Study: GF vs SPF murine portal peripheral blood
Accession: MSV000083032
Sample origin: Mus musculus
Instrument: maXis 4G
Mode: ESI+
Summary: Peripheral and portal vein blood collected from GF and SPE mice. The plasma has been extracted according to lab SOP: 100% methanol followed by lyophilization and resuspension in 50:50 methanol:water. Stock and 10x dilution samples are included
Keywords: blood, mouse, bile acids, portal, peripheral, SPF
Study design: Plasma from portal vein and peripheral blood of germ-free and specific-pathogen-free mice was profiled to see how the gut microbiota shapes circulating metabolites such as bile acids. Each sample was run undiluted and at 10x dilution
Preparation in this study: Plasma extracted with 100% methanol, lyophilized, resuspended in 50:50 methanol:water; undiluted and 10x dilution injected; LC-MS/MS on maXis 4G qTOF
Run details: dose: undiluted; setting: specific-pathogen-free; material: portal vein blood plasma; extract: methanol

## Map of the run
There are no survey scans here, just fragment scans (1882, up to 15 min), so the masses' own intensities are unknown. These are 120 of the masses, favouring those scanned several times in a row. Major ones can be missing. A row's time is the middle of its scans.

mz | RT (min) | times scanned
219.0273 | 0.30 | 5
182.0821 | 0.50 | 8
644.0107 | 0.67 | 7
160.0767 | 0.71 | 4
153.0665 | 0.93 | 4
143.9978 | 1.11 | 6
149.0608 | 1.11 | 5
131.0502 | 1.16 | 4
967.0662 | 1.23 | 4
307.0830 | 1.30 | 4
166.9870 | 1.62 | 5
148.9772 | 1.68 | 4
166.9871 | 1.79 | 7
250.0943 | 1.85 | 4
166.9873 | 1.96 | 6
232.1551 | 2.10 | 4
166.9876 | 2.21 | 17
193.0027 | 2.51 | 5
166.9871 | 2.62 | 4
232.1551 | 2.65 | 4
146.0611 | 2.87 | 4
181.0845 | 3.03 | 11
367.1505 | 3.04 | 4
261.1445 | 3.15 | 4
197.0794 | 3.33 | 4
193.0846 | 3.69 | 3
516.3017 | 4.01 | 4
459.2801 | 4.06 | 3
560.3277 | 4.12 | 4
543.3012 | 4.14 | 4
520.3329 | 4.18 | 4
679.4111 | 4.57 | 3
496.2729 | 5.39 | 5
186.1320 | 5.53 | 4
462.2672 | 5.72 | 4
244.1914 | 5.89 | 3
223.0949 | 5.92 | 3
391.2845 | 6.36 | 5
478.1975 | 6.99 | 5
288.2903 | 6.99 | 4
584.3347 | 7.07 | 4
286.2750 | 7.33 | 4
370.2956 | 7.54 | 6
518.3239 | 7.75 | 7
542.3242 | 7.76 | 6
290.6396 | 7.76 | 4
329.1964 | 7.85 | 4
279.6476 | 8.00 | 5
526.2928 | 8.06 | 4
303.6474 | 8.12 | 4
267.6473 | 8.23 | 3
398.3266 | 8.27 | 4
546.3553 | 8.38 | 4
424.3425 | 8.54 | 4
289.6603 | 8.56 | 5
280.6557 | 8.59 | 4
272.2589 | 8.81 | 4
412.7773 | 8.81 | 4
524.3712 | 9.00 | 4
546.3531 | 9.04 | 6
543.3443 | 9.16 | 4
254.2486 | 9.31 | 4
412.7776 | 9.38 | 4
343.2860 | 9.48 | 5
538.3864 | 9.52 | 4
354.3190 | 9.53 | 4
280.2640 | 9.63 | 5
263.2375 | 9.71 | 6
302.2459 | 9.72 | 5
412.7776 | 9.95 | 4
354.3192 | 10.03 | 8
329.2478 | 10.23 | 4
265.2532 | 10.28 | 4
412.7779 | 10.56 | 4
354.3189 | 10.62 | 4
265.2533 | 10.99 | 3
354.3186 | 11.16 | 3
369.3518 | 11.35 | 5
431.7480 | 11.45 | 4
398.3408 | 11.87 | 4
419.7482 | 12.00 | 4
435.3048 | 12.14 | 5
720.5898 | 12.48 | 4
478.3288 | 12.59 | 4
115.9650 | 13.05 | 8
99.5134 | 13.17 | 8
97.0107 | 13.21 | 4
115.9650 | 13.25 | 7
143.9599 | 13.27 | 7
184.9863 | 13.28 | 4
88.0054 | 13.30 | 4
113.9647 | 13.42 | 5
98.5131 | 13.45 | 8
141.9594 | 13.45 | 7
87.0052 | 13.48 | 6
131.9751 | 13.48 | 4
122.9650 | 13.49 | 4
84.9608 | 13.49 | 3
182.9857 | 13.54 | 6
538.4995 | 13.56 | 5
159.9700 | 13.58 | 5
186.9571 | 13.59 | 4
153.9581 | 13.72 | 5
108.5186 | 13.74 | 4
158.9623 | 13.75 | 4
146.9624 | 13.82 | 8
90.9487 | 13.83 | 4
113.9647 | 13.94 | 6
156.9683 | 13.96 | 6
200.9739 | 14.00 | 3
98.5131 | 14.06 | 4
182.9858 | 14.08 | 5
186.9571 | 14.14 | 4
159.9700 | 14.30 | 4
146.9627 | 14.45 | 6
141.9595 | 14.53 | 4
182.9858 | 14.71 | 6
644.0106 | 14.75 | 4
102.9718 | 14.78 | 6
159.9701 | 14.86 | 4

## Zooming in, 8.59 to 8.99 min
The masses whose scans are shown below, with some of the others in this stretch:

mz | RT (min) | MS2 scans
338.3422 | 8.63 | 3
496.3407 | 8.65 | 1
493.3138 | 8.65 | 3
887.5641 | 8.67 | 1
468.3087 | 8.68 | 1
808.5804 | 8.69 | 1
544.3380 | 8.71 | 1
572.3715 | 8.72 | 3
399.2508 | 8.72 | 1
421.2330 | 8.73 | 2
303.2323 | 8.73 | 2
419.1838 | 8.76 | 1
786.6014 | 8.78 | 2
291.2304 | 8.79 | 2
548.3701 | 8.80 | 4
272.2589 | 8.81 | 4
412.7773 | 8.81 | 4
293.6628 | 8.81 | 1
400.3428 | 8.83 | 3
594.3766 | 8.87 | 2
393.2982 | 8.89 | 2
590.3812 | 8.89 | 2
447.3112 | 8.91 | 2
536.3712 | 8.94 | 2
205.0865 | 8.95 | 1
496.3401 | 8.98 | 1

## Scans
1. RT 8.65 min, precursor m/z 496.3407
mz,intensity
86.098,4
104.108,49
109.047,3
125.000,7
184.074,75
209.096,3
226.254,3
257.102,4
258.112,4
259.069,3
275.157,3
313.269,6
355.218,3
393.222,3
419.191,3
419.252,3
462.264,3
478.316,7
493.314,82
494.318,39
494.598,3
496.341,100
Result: Level 3: LPC 16:0 | C24H50NO7P | [M+H]+.
Annotated peaks:
496.341 C24H51NO7P+ (precursor)
258.112 C8H21NO6P+
184.074 C5H15NO4P+
125.000 C2H6O4P+
104.108 C5H14NO+

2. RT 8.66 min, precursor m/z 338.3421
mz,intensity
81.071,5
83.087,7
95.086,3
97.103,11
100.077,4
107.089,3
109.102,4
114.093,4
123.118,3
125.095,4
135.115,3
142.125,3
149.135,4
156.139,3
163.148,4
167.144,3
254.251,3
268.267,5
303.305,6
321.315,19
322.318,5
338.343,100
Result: Composition C22H44NO+; not identified further. A better scan would help confirm this.

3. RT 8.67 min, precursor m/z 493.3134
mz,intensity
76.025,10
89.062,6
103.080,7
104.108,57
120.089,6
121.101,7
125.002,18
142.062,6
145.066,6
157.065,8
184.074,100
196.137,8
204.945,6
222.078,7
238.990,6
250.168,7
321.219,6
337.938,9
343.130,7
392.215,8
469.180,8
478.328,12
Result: Fragments with one fitting formula: 142.062 C5H8N3O2+, 121.101 C9H13+, 104.108 C5H14NO+. Often a marker: 104.108 (choline); isomers are possible.

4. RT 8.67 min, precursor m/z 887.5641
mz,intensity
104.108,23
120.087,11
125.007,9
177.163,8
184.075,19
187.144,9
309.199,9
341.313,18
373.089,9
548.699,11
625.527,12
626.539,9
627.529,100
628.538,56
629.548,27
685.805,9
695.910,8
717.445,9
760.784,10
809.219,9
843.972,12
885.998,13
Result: Probably PI 38:4, C47H83O13P, as [M+H]+.

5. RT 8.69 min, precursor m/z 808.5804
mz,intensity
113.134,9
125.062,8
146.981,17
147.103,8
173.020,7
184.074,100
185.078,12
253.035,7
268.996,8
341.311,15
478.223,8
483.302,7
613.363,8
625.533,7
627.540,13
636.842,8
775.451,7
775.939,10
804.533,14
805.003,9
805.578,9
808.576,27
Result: Best ion formula, uncertain: C44H84NNaO8P+. Another ion of the same compound would help confirm this.
Annotated peaks:
627.540 C41H71O4+
147.103 C7H15O3+

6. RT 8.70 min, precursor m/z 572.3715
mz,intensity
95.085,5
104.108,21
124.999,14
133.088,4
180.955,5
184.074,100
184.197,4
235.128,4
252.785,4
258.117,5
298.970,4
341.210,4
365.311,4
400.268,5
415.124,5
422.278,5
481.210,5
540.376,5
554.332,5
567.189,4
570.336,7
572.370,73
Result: Level 3: LPC 22:4 | C30H54NO7P | [M+H]+.
Annotated peaks:
572.370 C30H55NO7P+ (precursor)
341.210 C15H34O6P+
184.074 C5H15NO4P+
180.955 C3H2O7P+
104.108 C5H14NO+
95.085 C7H11+

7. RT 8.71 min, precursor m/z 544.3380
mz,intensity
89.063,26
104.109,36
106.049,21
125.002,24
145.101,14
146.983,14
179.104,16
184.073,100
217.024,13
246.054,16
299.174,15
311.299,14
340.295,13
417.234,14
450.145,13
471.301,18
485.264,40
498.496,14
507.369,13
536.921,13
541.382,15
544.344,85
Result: Composition C28H51NO7P+; not identified further. A better scan would help confirm this.

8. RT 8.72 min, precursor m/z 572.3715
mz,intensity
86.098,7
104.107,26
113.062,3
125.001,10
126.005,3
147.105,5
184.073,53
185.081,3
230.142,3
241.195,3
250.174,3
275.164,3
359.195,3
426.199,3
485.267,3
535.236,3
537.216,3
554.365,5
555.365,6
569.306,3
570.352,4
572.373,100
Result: [M+H]+ of LPC 22:4, C30H54NO7P (rule-based lipid annotation).
Annotated peaks:
572.373 C30H55NO7P+ (precursor)
554.365 C30H53NO6P+ (loss of H2O)
485.267 C25H42O7P+ (loss of C5H13N)
185.081 C9H13O4+
125.001 C2H6O4P+
104.107 C5H14NO+

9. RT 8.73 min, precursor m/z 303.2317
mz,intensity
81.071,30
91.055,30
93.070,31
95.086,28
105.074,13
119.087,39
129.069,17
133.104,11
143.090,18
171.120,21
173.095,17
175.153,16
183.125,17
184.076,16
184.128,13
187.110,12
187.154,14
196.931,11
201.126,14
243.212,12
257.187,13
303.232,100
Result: Precursor loses C2H4O2 to 243.212. Fragments with one fitting formula: 95.086 C7H11+, 91.055 C7H7+. Often a marker: 91.055 (benzyl or tropylium); isomers are possible.

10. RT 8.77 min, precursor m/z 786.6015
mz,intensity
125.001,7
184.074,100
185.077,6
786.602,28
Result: Lipid: PC 36:2 (C44H84NO8P, [M+H]+).
Annotated peaks:
786.602 C44H85NO8P+ (precursor)
184.074 C5H15NO4P+
125.001 C2H6O4P+

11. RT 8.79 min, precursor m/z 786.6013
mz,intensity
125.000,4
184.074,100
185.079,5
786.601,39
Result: Level 3: PC 36:2 | C44H84NO8P | [M+H]+. Sum composition; the individual chains are not resolved.
Annotated peaks:
786.601 C44H85NO8P+ (precursor)
184.074 C5H15NO4P+

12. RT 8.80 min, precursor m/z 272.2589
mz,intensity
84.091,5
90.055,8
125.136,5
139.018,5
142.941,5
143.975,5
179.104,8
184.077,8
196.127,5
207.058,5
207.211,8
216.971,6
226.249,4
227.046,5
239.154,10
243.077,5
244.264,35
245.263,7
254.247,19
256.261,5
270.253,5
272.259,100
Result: Best ion formula, uncertain: C16H34NO2+.

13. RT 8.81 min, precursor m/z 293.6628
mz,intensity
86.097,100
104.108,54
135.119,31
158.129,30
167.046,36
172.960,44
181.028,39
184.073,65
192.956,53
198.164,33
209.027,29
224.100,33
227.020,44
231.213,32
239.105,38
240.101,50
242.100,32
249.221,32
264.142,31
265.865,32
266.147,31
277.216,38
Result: Fragments with one fitting formula: 86.097 C5H12N+.

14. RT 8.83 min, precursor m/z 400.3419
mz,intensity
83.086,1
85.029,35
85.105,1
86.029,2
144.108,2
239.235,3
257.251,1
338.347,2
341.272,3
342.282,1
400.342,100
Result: Fragments with one fitting formula: 85.029 C4H5O2+. Ranked ion formulas (unconfirmed): C23H46NO4+ 0.47.

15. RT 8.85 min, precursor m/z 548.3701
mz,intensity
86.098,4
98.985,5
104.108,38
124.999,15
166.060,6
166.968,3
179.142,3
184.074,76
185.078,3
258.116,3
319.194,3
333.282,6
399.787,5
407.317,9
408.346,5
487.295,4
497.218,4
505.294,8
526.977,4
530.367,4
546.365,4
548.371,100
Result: Level 3: LPC 20:2 | C28H54NO7P | [M+H]+.
Annotated peaks:
407.317 C25H43O4+
333.282 C22H37O2+
184.074 C5H15NO4P+
104.108 C5H14NO+
98.985 H4O4P+
86.098 C5H12N+

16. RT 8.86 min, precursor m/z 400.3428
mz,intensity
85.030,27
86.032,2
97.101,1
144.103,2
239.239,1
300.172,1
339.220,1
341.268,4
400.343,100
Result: CAR 16:0, C23H45NO4, [M+H]+; acylcarnitine by its class-specific fragments.
Annotated peaks:
400.343 C23H46NO4+ (precursor)
239.239 C16H31O+
144.103 C7H14NO2+
85.030 C4H5O2+

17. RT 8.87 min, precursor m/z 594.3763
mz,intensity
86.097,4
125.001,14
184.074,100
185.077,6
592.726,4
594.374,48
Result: Likely formula C29H56NO9P ([M+H]+, ion C29H57NO9P+). A better scan would help confirm this.
Annotated peaks:
594.374 C29H57NO9P+ (precursor)
184.074 C5H15NO4P+
125.001 C2H6O4P+
86.097 C5H12N+

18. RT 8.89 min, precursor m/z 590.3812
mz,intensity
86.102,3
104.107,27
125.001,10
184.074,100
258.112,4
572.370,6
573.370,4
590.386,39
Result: Likely formula C30H56NO8P ([M+H]+, ion C30H57NO8P+).
Annotated peaks:
590.386 C30H57NO8P+ (precursor)
184.074 C5H15NO4P+
125.001 C2H6O4P+
104.107 C5H14NO+
Possible structures for C30H56NO8P [M+H]+ (probability):
CCCCCc1oc(CCCCCCCCCCC(=O)OCC(O)COP(=O)([O-])OCC[N+](C)(C)C)c(C)c1C (in silico): 13%
CCCCCc1oc(CCCCCCCCCCC(=O)OC(CO)COP(=O)([O-])OCC[N+](C)(C)C)c(C)c1C (in silico): 7%
other: 80%

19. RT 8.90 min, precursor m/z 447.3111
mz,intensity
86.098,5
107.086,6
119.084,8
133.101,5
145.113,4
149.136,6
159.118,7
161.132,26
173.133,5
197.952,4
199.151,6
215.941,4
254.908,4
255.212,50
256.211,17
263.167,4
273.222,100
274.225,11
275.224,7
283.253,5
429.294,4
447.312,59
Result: Best ion formula, uncertain: C27H43O5+. A better scan would help confirm this.

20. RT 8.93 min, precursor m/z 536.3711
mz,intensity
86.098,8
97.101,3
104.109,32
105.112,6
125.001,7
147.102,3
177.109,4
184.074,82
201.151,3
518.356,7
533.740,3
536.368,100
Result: Lipid: LPC 19:1 (C27H54NO7P, [M+H]+).
Annotated peaks:
536.368 C27H55NO7P+ (precursor)
184.074 C5H15NO4P+
125.001 C2H6O4P+
104.109 C5H14NO+
86.098 C5H12N+

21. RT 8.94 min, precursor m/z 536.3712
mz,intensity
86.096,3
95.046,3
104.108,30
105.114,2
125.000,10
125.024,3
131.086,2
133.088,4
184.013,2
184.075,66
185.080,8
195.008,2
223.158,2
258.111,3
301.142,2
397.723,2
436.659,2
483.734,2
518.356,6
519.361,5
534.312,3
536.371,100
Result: Fragments are those of a lysophosphatidylcholine. Mass fits LPC 19:1, C27H54NO7P, as [M+H]+.
Annotated peaks:
536.371 C27H55NO7P+ (precursor)
258.111 C8H21NO6P+
184.075 C5H15NO4P+
125.000 C2H6O4P+
104.108 C5H14NO+

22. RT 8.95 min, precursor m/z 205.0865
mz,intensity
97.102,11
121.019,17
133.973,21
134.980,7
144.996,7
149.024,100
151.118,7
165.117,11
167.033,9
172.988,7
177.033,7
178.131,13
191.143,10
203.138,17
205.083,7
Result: Precursor loses C4H8 to 149.024. Fragments with one fitting formula: 97.102 C7H13+. Ranked ion formulas (unconfirmed): C12H13O3+ 0.29.

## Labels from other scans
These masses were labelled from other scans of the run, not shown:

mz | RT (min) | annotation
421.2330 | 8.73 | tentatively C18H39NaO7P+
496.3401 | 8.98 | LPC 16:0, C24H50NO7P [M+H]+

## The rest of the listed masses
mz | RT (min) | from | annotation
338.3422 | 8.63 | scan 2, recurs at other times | probably C22H44NO+ (perhaps background, or a peak's tail)
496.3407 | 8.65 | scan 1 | LPC 16:0, C24H50NO7P [M+H]+
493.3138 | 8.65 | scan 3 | unknown
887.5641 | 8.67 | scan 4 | likely PI 38:4, C47H83O13P [M+H]+
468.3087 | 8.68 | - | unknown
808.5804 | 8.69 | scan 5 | tentatively C44H84NNaO8P+
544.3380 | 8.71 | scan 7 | probably C28H51NO7P+
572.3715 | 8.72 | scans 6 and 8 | LPC 22:4, C30H54NO7P [M+H]+
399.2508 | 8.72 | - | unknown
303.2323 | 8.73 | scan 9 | unknown
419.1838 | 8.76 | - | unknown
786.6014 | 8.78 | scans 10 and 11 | PC 36:2, C44H84NO8P [M+H]+
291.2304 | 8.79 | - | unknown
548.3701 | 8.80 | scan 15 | LPC 20:2, C28H54NO7P [M+H]+
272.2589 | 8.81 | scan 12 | tentatively C16H34NO2+
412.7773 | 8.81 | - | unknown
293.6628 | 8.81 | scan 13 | unknown
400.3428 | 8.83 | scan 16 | CAR 16:0, C23H45NO4 [M+H]+
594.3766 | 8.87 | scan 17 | probably C29H56NO9P [M+H]+
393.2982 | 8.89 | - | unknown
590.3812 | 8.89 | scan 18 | probably C30H56NO8P [M+H]+
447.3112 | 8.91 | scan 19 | tentatively C27H43O5+
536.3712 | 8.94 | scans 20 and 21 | LPC 19:1, C27H54NO7P [M+H]+
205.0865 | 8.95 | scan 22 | unknown